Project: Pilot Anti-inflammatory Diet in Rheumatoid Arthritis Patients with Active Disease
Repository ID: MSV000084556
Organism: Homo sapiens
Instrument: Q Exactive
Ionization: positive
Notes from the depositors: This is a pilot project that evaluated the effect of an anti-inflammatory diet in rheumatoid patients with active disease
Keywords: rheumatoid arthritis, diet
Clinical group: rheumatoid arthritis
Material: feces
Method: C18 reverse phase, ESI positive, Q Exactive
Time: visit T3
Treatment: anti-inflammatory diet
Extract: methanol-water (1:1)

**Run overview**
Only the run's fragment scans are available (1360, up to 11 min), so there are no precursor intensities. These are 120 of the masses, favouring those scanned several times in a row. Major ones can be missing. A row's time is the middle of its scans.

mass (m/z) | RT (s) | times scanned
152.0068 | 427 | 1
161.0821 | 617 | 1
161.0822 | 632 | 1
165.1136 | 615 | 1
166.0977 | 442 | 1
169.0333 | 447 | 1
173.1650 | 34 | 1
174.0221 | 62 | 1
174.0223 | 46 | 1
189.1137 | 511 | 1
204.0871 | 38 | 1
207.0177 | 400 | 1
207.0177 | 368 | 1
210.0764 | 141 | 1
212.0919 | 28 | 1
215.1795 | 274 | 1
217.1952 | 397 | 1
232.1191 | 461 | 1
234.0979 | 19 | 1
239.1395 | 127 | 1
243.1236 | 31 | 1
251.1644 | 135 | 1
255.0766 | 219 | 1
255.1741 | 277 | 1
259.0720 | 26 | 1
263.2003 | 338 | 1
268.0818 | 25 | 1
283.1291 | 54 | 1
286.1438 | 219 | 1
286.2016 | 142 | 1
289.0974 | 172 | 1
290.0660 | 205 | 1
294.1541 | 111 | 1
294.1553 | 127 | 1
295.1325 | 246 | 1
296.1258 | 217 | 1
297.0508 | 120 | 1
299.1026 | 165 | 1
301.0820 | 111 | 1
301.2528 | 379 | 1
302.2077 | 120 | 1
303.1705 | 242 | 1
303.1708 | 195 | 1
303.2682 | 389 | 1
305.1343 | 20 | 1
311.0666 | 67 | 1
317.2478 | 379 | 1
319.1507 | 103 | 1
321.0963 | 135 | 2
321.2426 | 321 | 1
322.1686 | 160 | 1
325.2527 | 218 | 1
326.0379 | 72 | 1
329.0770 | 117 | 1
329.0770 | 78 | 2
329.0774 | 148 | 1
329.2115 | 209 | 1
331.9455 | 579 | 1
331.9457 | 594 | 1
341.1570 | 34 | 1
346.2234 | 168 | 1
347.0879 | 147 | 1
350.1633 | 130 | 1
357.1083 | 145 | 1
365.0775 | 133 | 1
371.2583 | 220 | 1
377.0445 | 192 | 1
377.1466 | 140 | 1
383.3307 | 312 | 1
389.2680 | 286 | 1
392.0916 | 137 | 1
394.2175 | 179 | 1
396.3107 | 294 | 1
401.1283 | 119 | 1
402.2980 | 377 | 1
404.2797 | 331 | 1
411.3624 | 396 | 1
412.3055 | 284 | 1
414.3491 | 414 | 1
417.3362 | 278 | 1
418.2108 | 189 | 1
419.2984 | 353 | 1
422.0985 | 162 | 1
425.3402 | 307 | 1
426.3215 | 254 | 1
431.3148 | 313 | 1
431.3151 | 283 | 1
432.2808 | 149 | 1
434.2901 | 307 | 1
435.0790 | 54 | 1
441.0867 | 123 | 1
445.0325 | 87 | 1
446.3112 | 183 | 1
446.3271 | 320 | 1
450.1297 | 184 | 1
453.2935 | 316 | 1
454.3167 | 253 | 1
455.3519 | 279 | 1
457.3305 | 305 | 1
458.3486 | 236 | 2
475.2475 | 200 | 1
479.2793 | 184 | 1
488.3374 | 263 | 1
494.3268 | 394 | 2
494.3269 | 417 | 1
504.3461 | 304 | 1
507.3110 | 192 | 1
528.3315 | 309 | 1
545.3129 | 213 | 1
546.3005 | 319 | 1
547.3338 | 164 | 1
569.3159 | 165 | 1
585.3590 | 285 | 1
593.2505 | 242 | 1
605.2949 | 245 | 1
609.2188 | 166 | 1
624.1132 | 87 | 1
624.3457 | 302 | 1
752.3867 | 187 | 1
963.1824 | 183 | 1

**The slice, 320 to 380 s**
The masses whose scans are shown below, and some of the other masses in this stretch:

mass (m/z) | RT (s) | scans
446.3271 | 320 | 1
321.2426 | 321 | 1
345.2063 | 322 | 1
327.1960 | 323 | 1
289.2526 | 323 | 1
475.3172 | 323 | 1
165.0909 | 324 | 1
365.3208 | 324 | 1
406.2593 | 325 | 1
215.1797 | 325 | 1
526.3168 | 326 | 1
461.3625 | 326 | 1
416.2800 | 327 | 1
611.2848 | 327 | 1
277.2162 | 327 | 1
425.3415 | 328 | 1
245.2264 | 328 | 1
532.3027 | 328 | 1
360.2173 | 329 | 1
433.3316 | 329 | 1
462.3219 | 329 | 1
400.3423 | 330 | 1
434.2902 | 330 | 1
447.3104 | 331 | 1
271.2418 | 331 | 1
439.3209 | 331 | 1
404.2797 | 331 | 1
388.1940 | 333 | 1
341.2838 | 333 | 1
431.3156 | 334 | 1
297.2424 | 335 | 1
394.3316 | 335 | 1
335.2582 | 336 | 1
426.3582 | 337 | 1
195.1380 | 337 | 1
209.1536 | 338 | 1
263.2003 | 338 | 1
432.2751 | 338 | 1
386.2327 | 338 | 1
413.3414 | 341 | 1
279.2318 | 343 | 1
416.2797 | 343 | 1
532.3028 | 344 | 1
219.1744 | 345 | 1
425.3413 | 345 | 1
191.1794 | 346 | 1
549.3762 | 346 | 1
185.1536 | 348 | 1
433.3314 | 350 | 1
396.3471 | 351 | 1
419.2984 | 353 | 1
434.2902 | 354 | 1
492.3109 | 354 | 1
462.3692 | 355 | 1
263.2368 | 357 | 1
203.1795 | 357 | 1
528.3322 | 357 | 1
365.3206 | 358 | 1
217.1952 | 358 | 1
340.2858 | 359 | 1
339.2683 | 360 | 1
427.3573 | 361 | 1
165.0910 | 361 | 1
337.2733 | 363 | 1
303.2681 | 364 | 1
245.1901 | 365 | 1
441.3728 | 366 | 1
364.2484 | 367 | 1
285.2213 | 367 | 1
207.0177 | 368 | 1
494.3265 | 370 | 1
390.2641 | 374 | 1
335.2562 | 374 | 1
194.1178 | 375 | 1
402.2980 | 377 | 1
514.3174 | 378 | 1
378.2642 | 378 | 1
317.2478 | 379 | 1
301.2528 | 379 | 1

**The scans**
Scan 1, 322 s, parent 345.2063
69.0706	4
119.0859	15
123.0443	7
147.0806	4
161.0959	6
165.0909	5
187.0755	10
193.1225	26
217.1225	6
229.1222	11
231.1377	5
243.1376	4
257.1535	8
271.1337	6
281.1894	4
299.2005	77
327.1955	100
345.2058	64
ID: C21H28O4, [M+H]+: 11-Nor-9-carboxy-.DELTA.9-THC or an isomer (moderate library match). CCCCCc1cc(O)c2c(c1)OC(C)(C)C1CCC(C(=O)O)=CC21.
Peaks:
  69.0706 C5H9+
  119.0859 C9H11+
  123.0443 C7H7O2+
  147.0806 C10H11O+
  161.0959 C11H13O+
  165.0909 C10H13O2+
  187.0755 C12H11O2+
  193.1225 C12H17O2+
  217.1225 C14H17O2+
  229.1222 C15H17O2+
  231.1377 C15H19O2+
  257.1535 C17H21O2+ loss of C4H8O2
  299.2005 C20H27O2+ loss of CH2O2
  327.1955 C21H27O3+ loss of H2O
  345.2058 precursor

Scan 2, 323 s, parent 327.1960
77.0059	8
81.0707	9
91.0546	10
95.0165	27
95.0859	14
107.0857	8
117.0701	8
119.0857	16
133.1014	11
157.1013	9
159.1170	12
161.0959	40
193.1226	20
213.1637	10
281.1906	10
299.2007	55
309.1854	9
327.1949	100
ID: Elutes with scan 1, and together they fit one molecule, C21H28O4, as [M+H]+ there and [M+H-H2O]+ here. Tentatively 11-Nor-9-carboxy-.DELTA.9-THC, CCCCCc1cc(O)c2c(c1)OC(C)(C)C1CCC(C(=O)O)=CC21 (C21H28O4, [M+H-H2O]+). (p = 0.61).
Peaks:
  81.0707 C6H9+
  91.0546 C7H7+
  95.0859 C7H11+
  107.0857 C8H11+
  117.0701 C9H9+
  119.0857 C9H11+
  133.1014 C10H13+
  157.1013 C12H13+
  159.1170 C12H15+
  161.0959 C11H13O+
  193.1226 C12H17O2+
  213.1637 C16H21+
  281.1906 C20H25O+ loss of CH2O2
  299.2007 C20H27O2+ loss of CO
  309.1854 C21H25O2+ loss of H2O
  327.1949 precursor
Ranked candidates for C21H28O4 [M+H-H2O]+:
  11-Nor-9-carboxy-.DELTA.9-THC, CCCCCc1cc(O)c2c(c1)OC(C)(C)C1CCC(C(=O)O)=CC21: 61%
  C=C(C)C1CCC(C(=O)O)=CC1c1c(O)cc(CCCCC)cc1O: 7%
  not listed: 32%

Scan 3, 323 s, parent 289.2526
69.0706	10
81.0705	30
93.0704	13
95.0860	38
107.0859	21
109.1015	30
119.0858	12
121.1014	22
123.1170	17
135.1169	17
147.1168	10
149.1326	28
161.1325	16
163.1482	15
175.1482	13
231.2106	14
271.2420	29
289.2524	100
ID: Ion formula C20H33O+; adduct and structure open. (p = 1.00).
Peaks:
  69.0706 C5H9+
  81.0705 C6H9+
  93.0704 C7H9+
  95.0860 C7H11+
  107.0859 C8H11+
  109.1015 C8H13+
  119.0858 C9H11+
  121.1014 C9H13+
  123.1170 C9H15+
  135.1169 C10H15+
  147.1168 C11H15+
  149.1326 C11H17+
  161.1325 C12H17+
  163.1482 C12H19+
  175.1482 C13H19+
  231.2106 C17H27+ loss of C3H6O
  271.2420 C20H31+ loss of H2O
  289.2524 precursor

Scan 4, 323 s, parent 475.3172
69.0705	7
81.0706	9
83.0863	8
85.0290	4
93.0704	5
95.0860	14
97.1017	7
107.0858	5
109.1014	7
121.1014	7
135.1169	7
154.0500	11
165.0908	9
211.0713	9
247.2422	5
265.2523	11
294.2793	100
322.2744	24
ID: Best ion formula, uncertain: C27H43N2O5+. (p = 0.56).
Peaks:
  69.0705 C5H9+
  81.0706 C6H9+
  83.0863 C6H11+
  85.0290 C4H5O2+
  93.0704 C7H9+
  95.0860 C7H11+
  97.1017 C7H13+
  107.0858 C8H11+
  109.1014 C8H13+
  121.1014 C9H13+
  135.1169 C10H15+
  154.0500 C7H8NO3+
  165.0908 C10H13O2+
  211.0713 C9H11N2O4+
  247.2422 C18H31+
  265.2523 C18H33O+
  294.2793 C19H36NO+
  322.2744 C20H36NO2+

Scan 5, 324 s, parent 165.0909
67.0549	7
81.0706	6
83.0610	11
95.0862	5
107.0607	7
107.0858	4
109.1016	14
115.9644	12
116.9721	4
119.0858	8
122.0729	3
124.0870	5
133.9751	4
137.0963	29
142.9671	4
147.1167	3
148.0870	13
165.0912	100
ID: Ion formula C10H13O2+; adduct and structure open. Possibly formed in the source. (p = 0.99).
Peaks:
  67.0549 C5H7+ loss of C5H6O2
  81.0706 C6H9+ loss of C4H4O2
  95.0862 C7H11+ loss of C3H2O2
  107.0858 C8H11+ loss of C2H2O2
  109.1016 C8H13+ loss of C2O2
  119.0858 C9H11+ loss of CH2O2
  122.0729 C8H10O+•
  137.0963 C9H13O+ loss of CO
  165.0912 precursor

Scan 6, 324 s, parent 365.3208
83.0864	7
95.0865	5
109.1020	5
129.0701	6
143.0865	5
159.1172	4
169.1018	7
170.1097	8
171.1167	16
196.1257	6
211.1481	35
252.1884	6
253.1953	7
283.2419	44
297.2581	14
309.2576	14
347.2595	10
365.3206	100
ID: Best ion formula, uncertain: C27H41+. (p = 0.75).
Peaks:
  83.0864 C6H11+
  95.0865 C7H11+
  109.1020 C8H13+
  129.0701 C10H9+
  143.0865 C11H11+
  159.1172 C12H15+
  169.1018 C13H13+
  170.1097 C13H14+•
  171.1167 C13H15+
  196.1257 C15H16+•
  211.1481 C16H19+
  252.1884 C19H24+•
  253.1953 C19H25+
  283.2419 C21H31+ loss of C6H10
  297.2581 C22H33+ loss of C5H8
  309.2576 C23H33+ loss of C4H8
  365.3206 precursor
Ranked candidates:
  Cc1cc2c(c3c1C(C(C)CCCC(C)C)CC3)CCC1CC(O)CCC21C as [M+H-H2O]+: 9%
  Cc1c2c(cc3c1CCC1(C)C3CCC1C(C)CCCC(C)C)C=CCC2 as [M+H]+: 5%
  not listed: 86%

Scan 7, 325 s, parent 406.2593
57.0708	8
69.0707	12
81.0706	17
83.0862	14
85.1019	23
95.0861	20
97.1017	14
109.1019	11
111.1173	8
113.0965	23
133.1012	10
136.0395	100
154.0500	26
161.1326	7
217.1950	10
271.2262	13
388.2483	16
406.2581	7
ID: Likely formula C23H35NO5 ([M+H]+, ion C23H36NO5+). (p = 0.81).
Peaks:
  57.0708 C4H9+
  69.0707 C5H9+
  81.0706 C6H9+
  83.0862 C6H11+
  85.1019 C6H13+
  95.0861 C7H11+
  97.1017 C7H13+
  109.1019 C8H13+
  111.1173 C8H15+
  113.0965 C7H13O+
  133.1012 C10H13+
  136.0395 C7H6NO2+
  154.0500 C7H8NO3+
  161.1326 C12H17+
  217.1950 C16H25+
  271.2262 C16H31O3+
  388.2483 C23H34NO4+ loss of H2O
  406.2581 precursor

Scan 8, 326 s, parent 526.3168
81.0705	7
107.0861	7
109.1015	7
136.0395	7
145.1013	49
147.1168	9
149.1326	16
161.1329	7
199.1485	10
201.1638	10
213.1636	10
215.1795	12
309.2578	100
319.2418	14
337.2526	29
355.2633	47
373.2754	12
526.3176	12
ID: Level 4: C31H44NO6+.
Peaks:
  81.0705 C6H9+
  107.0861 C8H11+
  109.1015 C8H13+
  136.0395 C7H6NO2+
  145.1013 C11H13+
  147.1168 C11H15+
  149.1326 C11H17+
  161.1329 C12H17+
  199.1485 C15H19+
  201.1638 C15H21+
  213.1636 C16H21+
  215.1795 C16H23+
  309.2578 C23H33+
  319.2418 C24H31+
  337.2526 C24H33O+
  355.2633 C24H35O2+
  373.2754 C24H37O3+
  526.3176 precursor

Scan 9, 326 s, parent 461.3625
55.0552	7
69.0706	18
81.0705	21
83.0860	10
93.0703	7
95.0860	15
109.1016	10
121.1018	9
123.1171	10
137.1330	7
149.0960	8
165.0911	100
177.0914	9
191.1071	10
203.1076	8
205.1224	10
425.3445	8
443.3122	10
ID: [M+H]+ of C29H48O4; a weak lead is 13'-carboxy-alpha-tocopherol, Cc1c(C)c2c(c(C)c1O)CCC(C)(CCCC(C)CCCC(C)CCCC(C)C(=O)O)O2 or something close to it. (p = 0.51).
Peaks:
  55.0552 C4H7+
  69.0706 C5H9+
  81.0705 C6H9+
  83.0860 C6H11+
  93.0703 C7H9+
  95.0860 C7H11+
  109.1016 C8H13+
  121.1018 C9H13+
  123.1171 C9H15+
  137.1330 C10H17+
  149.0960 C10H13O+
  165.0911 C10H13O2+
  177.0914 C11H13O2+
  191.1071 C12H15O2+
  203.1076 C13H15O2+
  205.1224 C13H17O2+
Ranked candidates for C29H48O4 [M+H]+:
  13'-carboxy-alpha-tocopherol, Cc1c(C)c2c(c(C)c1O)CCC(C)(CCCC(C)CCCC(C)CCCC(C)C(=O)O)O2: 32%
  not listed: 68%

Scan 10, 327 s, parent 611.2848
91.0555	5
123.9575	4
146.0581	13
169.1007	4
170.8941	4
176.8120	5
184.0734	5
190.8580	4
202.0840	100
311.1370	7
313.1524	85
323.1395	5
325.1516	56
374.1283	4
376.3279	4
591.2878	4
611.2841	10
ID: Likely formula C33H40N4O6 ([M+Na]+, ion C33H40N4NaO6+). (p = 0.83).
Peaks:
  146.0581 C7H9NNaO+
  202.0840 C10H13NNaO2+
  311.1370 C16H20N2NaO3+
  323.1395 C19H19N2O3+
  325.1516 C14H21N4O5+
  611.2841 precursor

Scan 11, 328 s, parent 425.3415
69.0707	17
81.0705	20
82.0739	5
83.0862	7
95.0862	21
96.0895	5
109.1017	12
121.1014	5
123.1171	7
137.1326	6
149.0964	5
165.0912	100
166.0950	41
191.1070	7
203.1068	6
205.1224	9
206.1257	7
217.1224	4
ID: Comes out with scan 9, and together they fit one molecule, C29H48O4, as [M+H]+ there and [M+H-2H2O]+ here. That would make the ion C29H45O2+.
Peaks:
  69.0707 C5H9+
  81.0705 C6H9+
  83.0862 C6H11+
  95.0862 C7H11+
  109.1017 C8H13+
  121.1014 C9H13+
  123.1171 C9H15+
  137.1326 C10H17+
  149.0964 C10H13O+
  165.0912 C10H13O2+
  191.1070 C12H15O2+
  203.1068 C13H15O2+
  205.1224 C13H17O2+
  217.1224 C14H17O2+
Ranked candidates for C29H44O2 [M+H]+:
  alpha-Tocotrienol, CC(C)=CCCC(C)=CCCC(C)=CCCC1(C)CCc2c(C)c(O)c(C)c(C)c2O1: 48%
  C=C(CCC=C(C)CCC=C(C)CCC=C(C)C)CCc1c(C)c(O)c(C)c(C)c1O: 11%
  C=CC(=C(C)CCC=C(C)CCCC(C)C)C1(C)CCc2c(C)c(O)c(C)c(C)c2O1: 5%
  not listed: 36%

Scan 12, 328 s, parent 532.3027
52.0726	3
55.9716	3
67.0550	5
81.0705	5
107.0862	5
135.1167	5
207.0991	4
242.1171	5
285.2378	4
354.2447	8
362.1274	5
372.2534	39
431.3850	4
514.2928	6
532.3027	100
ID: Best ion formula, uncertain: C31H43NNaO5+. This ion alone may not settle the call. (p = 0.68).
Peaks:
  67.0550 C5H7+
  81.0705 C6H9+
  107.0862 C8H11+
  135.1167 C10H15+
  207.0991 C10H16NaO3+
  242.1171 C15H16NO2+
  354.2447 C23H32NO2+
  372.2534 C23H34NO3+
  514.2928 C31H41NNaO4+ loss of H2O
  532.3027 precursor

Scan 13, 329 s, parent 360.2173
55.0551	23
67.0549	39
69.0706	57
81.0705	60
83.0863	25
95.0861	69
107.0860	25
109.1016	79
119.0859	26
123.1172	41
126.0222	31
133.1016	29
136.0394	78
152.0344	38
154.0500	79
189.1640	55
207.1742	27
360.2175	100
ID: Best ion formula, uncertain: C21H30NO4+. (p = 0.83).
Peaks:
  55.0551 C4H7+
  67.0549 C5H7+
  69.0706 C5H9+
  81.0705 C6H9+
  83.0863 C6H11+
  95.0861 C7H11+
  107.0860 C8H11+
  109.1016 C8H13+
  119.0859 C9H11+
  123.1172 C9H15+
  133.1016 C10H13+
  136.0394 C7H6NO2+
  152.0344 C7H6NO3+
  154.0500 C7H8NO3+
  189.1640 C14H21+
  207.1742 C14H23O+
  360.2175 precursor

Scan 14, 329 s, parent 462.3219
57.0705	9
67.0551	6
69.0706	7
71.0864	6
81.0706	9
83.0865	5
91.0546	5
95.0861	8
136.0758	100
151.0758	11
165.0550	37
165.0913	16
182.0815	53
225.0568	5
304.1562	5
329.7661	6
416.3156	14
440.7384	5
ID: Ion formula C27H44NO5+; adduct and structure open. (p = 1.00).
Peaks:
  57.0705 C4H9+
  67.0551 C5H7+
  69.0706 C5H9+
  71.0864 C5H11+
  81.0706 C6H9+
  83.0865 C6H11+
  91.0546 C7H7+
  95.0861 C7H11+
  136.0758 C8H10NO+
  151.0758 C9H11O2+
  165.0550 C9H9O3+
  165.0913 C10H13O2+
  182.0815 C9H12NO3+
  304.1562 C17H22NO4+
  416.3156 C26H42NO3+ loss of CH2O2

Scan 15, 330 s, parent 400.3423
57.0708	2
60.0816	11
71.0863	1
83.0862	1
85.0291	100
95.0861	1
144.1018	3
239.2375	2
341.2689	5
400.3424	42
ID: Ion formula C23H46NO4+; adduct and structure open. (p = 1.00).
Peaks:
  60.0816 C3H10N+
  85.0291 C4H5O2+
  341.2689 C20H37O4+ loss of C3H9N
  400.3424 precursor

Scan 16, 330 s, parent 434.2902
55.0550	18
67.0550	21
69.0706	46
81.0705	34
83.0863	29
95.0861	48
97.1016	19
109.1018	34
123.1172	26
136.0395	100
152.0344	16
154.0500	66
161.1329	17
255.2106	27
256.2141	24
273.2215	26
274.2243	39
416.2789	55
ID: Ion formula C25H40NO5+; adduct and structure open. (p = 1.00).
Peaks:
  55.0550 C4H7+
  67.0550 C5H7+
  69.0706 C5H9+
  81.0705 C6H9+
  83.0863 C6H11+
  95.0861 C7H11+
  97.1016 C7H13+
  109.1018 C8H13+
  123.1172 C9H15+
  136.0395 C7H6NO2+
  152.0344 C7H6NO3+
  154.0500 C7H8NO3+
  161.1329 C12H17+
  255.2106 C19H27+
  273.2215 C19H29O+
  416.2789 C25H38NO4+ loss of H2O

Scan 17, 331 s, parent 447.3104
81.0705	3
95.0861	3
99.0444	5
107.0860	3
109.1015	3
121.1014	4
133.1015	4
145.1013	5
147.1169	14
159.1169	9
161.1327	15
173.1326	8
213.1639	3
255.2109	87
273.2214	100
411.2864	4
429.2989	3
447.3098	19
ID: Ion formula C27H43O5+; adduct and structure open. (p = 1.00).
Peaks:
  99.0444 C5H7O2+
  121.1014 C9H13+
  133.1015 C10H13+
  145.1013 C11H13+
  147.1169 C11H15+
  159.1169 C12H15+
  161.1327 C12H17+
  173.1326 C13H17+
  255.2109 C19H27+
  273.2214 C19H29O+
  447.3098 precursor

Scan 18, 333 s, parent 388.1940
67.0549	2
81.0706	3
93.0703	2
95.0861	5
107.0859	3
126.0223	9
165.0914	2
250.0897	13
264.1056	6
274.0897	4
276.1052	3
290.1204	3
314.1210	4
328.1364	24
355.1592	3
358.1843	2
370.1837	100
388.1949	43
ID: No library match. Ranked ion formulas (unconfirmed): C22H30NO3S+ 0.85. The first would be C22H29NO3S as [M+H]+. If C22H30NO3S+: assigned product ions: 370.1837 C22H28NO2S+, 328.1364 C19H22NO2S+, 274.0897 C15H16NO2S+, 264.1056 C14H18NO2S+, 250.0897 C13H16NO2S+, 126.0223 C2H8NO3S+, 95.0861 C7H11+. Neutral losses: H2O to 370.1837.

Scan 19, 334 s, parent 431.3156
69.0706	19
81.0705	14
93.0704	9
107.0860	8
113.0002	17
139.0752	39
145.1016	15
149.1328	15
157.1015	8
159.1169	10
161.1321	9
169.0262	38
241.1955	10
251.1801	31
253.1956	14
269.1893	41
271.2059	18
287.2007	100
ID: [M+H]+ of C27H42O4; probably Ruscogenin, CC1CCC2(OC1)OC1CC3C4CC=C5CC(O)CC(O)C5(C)C4CCC3(C)C1C2C or a near isomer. (p = 0.81).
Peaks:
  69.0706 C5H9+
  81.0705 C6H9+
  93.0704 C7H9+
  107.0860 C8H11+
  139.0752 C8H11O2+
  145.1016 C11H13+
  149.1328 C11H17+
  157.1015 C12H13+
  159.1169 C12H15+
  161.1321 C12H17+
  241.1955 C18H25+
  253.1956 C19H25+
  271.2059 C19H27O+
  287.2007 C19H27O2+
Ranked candidates for C27H42O4 [M+H]+:
  Ruscogenin, CC1CCC2(OC1)OC1CC3C4CC=C5CC(O)CC(O)C5(C)C4CCC3(C)C1C2C: 43%
  Yuccagenin, CC1CCC2(OC1)OC1CC3C4CC=C5CC(O)C(O)CC5(C)C4CCC3(C)C1C2C: 12%
  not listed: 45%

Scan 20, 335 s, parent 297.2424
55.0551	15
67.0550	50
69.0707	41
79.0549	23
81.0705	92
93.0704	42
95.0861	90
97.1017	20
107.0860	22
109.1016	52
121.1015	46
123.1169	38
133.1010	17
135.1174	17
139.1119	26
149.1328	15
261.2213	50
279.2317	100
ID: A weak lead: FA 18:1;O2, C18H34O4, [M+H-H2O]+. (p = 0.55).
Peaks:
  55.0551 C4H7+
  67.0550 C5H7+
  69.0707 C5H9+
  79.0549 C6H7+
  81.0705 C6H9+
  93.0704 C7H9+
  95.0861 C7H11+
  97.1017 C7H13+
  107.0860 C8H11+
  109.1016 C8H13+
  121.1015 C9H13+
  123.1169 C9H15+
  133.1010 C10H13+
  135.1174 C10H15+
  139.1119 C9H15O+
  149.1328 C11H17+
  261.2213 C18H29O+ loss of 2 H2O
  279.2317 C18H31O2+ loss of H2O

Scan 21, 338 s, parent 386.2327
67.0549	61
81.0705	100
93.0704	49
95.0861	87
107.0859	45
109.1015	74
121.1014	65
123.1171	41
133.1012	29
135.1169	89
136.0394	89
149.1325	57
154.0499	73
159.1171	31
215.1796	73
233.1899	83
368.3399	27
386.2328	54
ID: Likely formula C23H31NO4 ([M+H]+, ion C23H32NO4+). (p = 0.82).
Peaks:
  67.0549 C5H7+
  81.0705 C6H9+
  93.0704 C7H9+
  95.0861 C7H11+
  107.0859 C8H11+
  109.1015 C8H13+
  121.1014 C9H13+
  123.1171 C9H15+
  133.1012 C10H13+
  135.1169 C10H15+
  136.0394 C7H6NO2+
  149.1325 C11H17+
  154.0499 C7H8NO3+
  159.1171 C12H15+
  215.1796 C16H23+
  233.1899 C16H25O+
  386.2328 precursor

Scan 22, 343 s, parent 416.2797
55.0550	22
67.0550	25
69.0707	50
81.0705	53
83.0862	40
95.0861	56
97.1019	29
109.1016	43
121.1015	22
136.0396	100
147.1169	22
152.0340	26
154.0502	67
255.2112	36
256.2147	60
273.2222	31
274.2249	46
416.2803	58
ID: Likely formula C25H37NO4 ([M+H]+, ion C25H38NO4+). (p = 0.87).
Peaks:
  55.0550 C4H7+
  67.0550 C5H7+
  69.0707 C5H9+
  81.0705 C6H9+
  83.0862 C6H11+
  95.0861 C7H11+
  97.1019 C7H13+
  109.1016 C8H13+
  121.1015 C9H13+
  136.0396 C7H6NO2+
  147.1169 C11H15+
  152.0340 C7H6NO3+
  154.0502 C7H8NO3+
  255.2112 C19H27+
  273.2222 C19H29O+
  416.2803 precursor

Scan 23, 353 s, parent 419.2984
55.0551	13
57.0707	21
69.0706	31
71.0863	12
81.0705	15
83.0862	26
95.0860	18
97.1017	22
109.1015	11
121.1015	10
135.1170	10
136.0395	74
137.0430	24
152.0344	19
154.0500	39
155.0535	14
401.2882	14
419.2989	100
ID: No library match. Formula: undetermined. Neutral losses: H2O to 401.2882. Small ions: 154.0500 C7H8NO3+, 135.1170 C10H15+, 121.1015 C9H13+, 109.1015 C8H13+, 97.1017 C7H13+, 95.0860 C7H11+, 83.0862 C6H11+, 81.0705 C6H9+, 71.0863 C5H11+, 69.0706 C5H9+.

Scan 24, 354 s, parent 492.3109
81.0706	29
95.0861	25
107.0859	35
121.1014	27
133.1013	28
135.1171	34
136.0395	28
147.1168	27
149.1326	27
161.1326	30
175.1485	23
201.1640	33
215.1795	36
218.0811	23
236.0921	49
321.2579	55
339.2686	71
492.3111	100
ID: Likely formula C31H45NO6 ([M+H-2H2O]+, ion C31H42NO4+). (p = 0.86).
Peaks:
  81.0706 C6H9+
  95.0861 C7H11+
  107.0859 C8H11+
  121.1014 C9H13+
  133.1013 C10H13+
  135.1171 C10H15+
  136.0395 C7H6NO2+
  147.1168 C11H15+
  149.1326 C11H17+
  161.1326 C12H17+
  175.1485 C13H19+
  201.1640 C15H21+
  215.1795 C16H23+
  218.0811 C12H12NO3+
  236.0921 C12H14NO4+
  321.2579 C24H33+
  339.2686 C24H35O+
  492.3111 precursor
Ranked candidates for C31H45NO6 [M+H-2H2O]+:
  CC(CCC(=O)Nc1ccc(O)c(C(=O)O)c1)C1CCC2C3CCC4CC(O)CCC4(C)C3CC(O)C12C (in silico): 12%
  CC(CCC(=O)Nc1ccc(O)c(C(=O)O)c1)C1CCC2C3C(O)CC4CC(O)CCC4(C)C3CCC12C: 5%
  not listed: 83%

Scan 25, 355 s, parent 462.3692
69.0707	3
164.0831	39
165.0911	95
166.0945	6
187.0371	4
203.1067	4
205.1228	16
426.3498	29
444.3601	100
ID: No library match. Ranked ion formulas (unconfirmed): C27H48N3O3+ 0.90; C25H53NO4P+ 0.09. The first would be C27H47N3O3 as [M+H]+. If C27H48N3O3+: assigned product ions: 444.3601 C27H46N3O2+, 426.3498 C27H44N3O+, 205.1228 C13H17O2+, 203.1067 C13H15O2+, 165.0911 C10H13O2+, 164.0831 C8H10N3O+. Neutral losses: H2O to 444.3601, 2 H2O to 426.3498.

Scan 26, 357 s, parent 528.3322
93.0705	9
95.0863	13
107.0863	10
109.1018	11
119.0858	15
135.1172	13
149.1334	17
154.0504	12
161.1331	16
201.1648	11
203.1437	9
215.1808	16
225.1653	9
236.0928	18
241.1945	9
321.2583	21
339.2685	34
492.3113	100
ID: Likely formula C31H45NO6 ([M+H]+, ion C31H46NO6+). (p = 0.85).
Peaks:
  93.0705 C7H9+
  95.0863 C7H11+
  107.0863 C8H11+
  109.1018 C8H13+
  119.0858 C9H11+
  135.1172 C10H15+
  149.1334 C11H17+
  154.0504 C7H8NO3+
  161.1331 C12H17+
  201.1648 C15H21+
  203.1437 C14H19O+
  215.1808 C16H23+
  236.0928 C12H14NO4+
  321.2583 C24H33+
  339.2685 C24H35O+
  492.3113 C31H42NO4+ loss of 2 H2O
Ranked candidates for C31H45NO6 [M+H]+:
  CC(CCC(=O)Nc1ccc(O)c(C(=O)O)c1)C1CCC2C3CCC4CC(O)CCC4(C)C3CC(O)C12C (in silico): 15%
  CC(CCC(=O)Nc1ccc(O)c(C(=O)O)c1)C1CCC2C3C(O)CC4CC(O)CCC4(C)C3CCC12C: 6%
  not listed: 79%

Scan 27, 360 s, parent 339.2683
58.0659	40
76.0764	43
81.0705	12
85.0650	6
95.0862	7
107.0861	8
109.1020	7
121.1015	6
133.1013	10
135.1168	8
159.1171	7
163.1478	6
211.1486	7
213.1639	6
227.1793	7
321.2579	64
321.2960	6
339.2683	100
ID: Best ion formula, uncertain: C24H35O+. (p = 0.56).
Peaks:
  81.0705 C6H9+
  85.0650 C5H9O+
  95.0862 C7H11+
  107.0861 C8H11+
  109.1020 C8H13+
  121.1015 C9H13+
  133.1013 C10H13+
  135.1168 C10H15+
  159.1171 C12H15+
  163.1478 C12H19+
  211.1486 C16H19+
  213.1639 C16H21+
  227.1793 C17H23+
  321.2579 C24H33+ loss of H2O
  339.2683 precursor
Ranked candidates for C24H34O [M+H]+:
  CC12CCC3C(CCC4CC(=C5C=CC=C5)CCC43C)C1CCC2O: 23%
  not listed: 77%

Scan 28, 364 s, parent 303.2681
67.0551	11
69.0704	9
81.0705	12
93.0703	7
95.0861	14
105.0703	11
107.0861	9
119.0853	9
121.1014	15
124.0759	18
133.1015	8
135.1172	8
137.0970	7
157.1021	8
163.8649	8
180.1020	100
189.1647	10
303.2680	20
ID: Ion formula C21H35O+; adduct and structure open. Much of the strong signal is not assigned to this ion.

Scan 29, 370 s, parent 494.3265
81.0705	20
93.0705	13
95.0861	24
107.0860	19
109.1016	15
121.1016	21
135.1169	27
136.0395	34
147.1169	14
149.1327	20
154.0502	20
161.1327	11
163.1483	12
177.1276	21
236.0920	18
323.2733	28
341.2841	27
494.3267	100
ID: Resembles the [M+H]+ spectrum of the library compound (CC(CCC(=O)O)C1CCC2C3CCC4CC(Nc5cc(C(=O)O)ccc5O)CCC4(C)C3CCC12C, m/z 512.3370); the precursor differs by -H2O. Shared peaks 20, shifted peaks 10. That gives C31H44NO4+. The link is tentative.
Peaks:
  81.0705 C6H9+
  93.0705 C7H9+
  95.0861 C7H11+
  107.0860 C8H11+
  109.1016 C8H13+
  121.1016 C9H13+
  135.1169 C10H15+
  136.0395 C7H6NO2+
  147.1169 C11H15+
  149.1327 C11H17+
  154.0502 C7H8NO3+
  161.1327 C12H17+
  163.1483 C12H19+
  177.1276 C12H17O+
  323.2733 C24H35+
  341.2841 C24H37O+
  494.3267 precursor

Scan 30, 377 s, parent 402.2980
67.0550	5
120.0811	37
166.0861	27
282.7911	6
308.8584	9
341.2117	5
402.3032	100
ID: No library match. Formula: undetermined. Small ions: 120.0811 C8H10N+, 67.0550 C5H7+. Often a marker: 120.0811 (phenylalanine immonium); isomers are possible.

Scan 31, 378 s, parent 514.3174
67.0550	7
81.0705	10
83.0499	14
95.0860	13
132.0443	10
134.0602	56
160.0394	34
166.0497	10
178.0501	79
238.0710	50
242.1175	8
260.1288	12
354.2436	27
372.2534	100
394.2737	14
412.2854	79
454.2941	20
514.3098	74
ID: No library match. Ranked ion formulas (unconfirmed): C30H44NO6+ 0.51. If C30H44NO6+: assigned ions: 412.2854 C26H38NO3+, 394.2737 C26H36NO2+, 372.2534 C23H34NO3+, 354.2436 C23H32NO2+, 260.1288 C15H18NO3+, 242.1175 C15H16NO2+, 238.0710 C11H12NO5+, 178.0501 C9H8NO3+, 166.0497 C8H8NO3+, 160.0394 C9H6NO2+, 134.0602 C8H8NO+, 132.0443 C8H6NO+, 95.0860 C7H11+, 83.0499 C5H7O+, 81.0705 C6H9+, 67.0550 C5H7+.

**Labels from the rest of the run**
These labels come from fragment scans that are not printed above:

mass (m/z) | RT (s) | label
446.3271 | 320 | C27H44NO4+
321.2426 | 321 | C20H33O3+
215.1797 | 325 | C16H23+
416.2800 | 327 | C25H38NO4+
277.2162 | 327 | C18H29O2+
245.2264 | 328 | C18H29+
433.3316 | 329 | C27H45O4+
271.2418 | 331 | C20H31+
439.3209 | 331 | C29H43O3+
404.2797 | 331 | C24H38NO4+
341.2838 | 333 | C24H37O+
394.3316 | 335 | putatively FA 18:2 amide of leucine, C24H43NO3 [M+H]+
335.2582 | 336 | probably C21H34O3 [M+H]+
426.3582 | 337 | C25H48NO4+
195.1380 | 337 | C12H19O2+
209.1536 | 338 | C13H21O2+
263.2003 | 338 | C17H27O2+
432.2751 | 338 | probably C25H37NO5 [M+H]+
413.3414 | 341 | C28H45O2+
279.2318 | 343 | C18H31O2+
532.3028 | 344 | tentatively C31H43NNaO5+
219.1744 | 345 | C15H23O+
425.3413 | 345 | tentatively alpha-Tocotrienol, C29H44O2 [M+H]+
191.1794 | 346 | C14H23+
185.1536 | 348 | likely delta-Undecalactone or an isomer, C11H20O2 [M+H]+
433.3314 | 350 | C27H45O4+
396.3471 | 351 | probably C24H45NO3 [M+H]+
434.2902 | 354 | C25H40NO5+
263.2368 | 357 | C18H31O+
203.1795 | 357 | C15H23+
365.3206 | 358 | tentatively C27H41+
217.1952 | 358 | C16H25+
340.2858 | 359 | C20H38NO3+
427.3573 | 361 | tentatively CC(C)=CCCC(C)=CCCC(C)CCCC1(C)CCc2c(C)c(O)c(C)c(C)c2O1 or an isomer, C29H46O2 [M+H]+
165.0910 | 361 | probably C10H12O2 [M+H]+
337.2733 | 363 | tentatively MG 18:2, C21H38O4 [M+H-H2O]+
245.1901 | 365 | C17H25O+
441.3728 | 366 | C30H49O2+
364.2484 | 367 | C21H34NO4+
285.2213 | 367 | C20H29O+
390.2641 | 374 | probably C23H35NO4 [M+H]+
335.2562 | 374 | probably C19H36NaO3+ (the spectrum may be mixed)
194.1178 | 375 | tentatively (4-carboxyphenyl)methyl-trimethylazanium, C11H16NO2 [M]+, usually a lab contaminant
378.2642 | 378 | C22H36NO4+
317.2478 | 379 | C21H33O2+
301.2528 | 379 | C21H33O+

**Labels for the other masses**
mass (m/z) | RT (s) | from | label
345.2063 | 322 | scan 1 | tentatively 11-Nor-9-carboxy-.DELTA.9-THC or an isomer, C21H28O4 [M+H]+
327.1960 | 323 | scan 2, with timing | probably [M+H-H2O]+ of the molecule that gives 345.2063 (tentatively 11-Nor-9-carboxy-.DELTA.9-THC or an isomer)
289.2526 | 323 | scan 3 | C20H33O+
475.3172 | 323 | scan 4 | tentatively C27H43N2O5+
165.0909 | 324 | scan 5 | C10H13O2+
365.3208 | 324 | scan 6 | tentatively C27H41+
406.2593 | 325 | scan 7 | probably C23H35NO5 [M+H]+
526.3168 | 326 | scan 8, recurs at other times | C31H44NO6+ (perhaps background, or a peak's tail)
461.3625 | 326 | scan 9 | tentatively 13'-carboxy-alpha-tocopherol or an isomer, C29H48O4 [M+H]+
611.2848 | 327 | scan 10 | probably C33H40N4O6 [M+Na]+
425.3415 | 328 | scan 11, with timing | probably [M+H-2H2O]+ of the molecule that gives 461.3625 (tentatively 13'-carboxy-alpha-tocopherol or an isomer)
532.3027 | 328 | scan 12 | tentatively C31H43NNaO5+
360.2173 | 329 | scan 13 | tentatively C21H30NO4+
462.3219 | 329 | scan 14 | C27H44NO5+
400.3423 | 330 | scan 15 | C23H46NO4+
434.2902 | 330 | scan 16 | C25H40NO5+
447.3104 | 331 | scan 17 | C27H43O5+
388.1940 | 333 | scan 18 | unknown
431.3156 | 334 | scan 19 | likely Ruscogenin or an isomer, C27H42O4 [M+H]+
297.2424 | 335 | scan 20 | tentatively FA 18:1;O2, C18H34O4 [M+H-H2O]+
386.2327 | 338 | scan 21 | probably C23H31NO4 [M+H]+
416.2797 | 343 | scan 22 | probably C25H37NO4 [M+H]+
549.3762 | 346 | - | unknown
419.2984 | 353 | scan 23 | unknown
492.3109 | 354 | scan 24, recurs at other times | probably C31H45NO6 [M+H-2H2O]+ (perhaps background, or a peak's tail)
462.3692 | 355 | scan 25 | unknown
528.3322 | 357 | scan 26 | probably C31H45NO6 [M+H]+
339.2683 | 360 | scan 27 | tentatively C24H35O+
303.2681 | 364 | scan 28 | probably C21H35O+ (the spectrum may be mixed)
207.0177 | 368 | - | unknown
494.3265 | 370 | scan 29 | C31H44NO4+
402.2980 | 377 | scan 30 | unknown
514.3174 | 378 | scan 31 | unknown

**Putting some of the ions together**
- At 322 s, 2 masses probably come from one molecule, tentatively 11-Nor-9-carboxy-.DELTA.9-THC or an isomer (C21H28O4): 345.2063 [M+H]+ and 327.1960 [M+H-H2O]+.
- At 326 s, 2 masses probably come from one molecule, tentatively 13'-carboxy-alpha-tocopherol or an isomer (C29H48O4): 461.3625 [M+H]+ and 425.3415 [M+H-2H2O]+.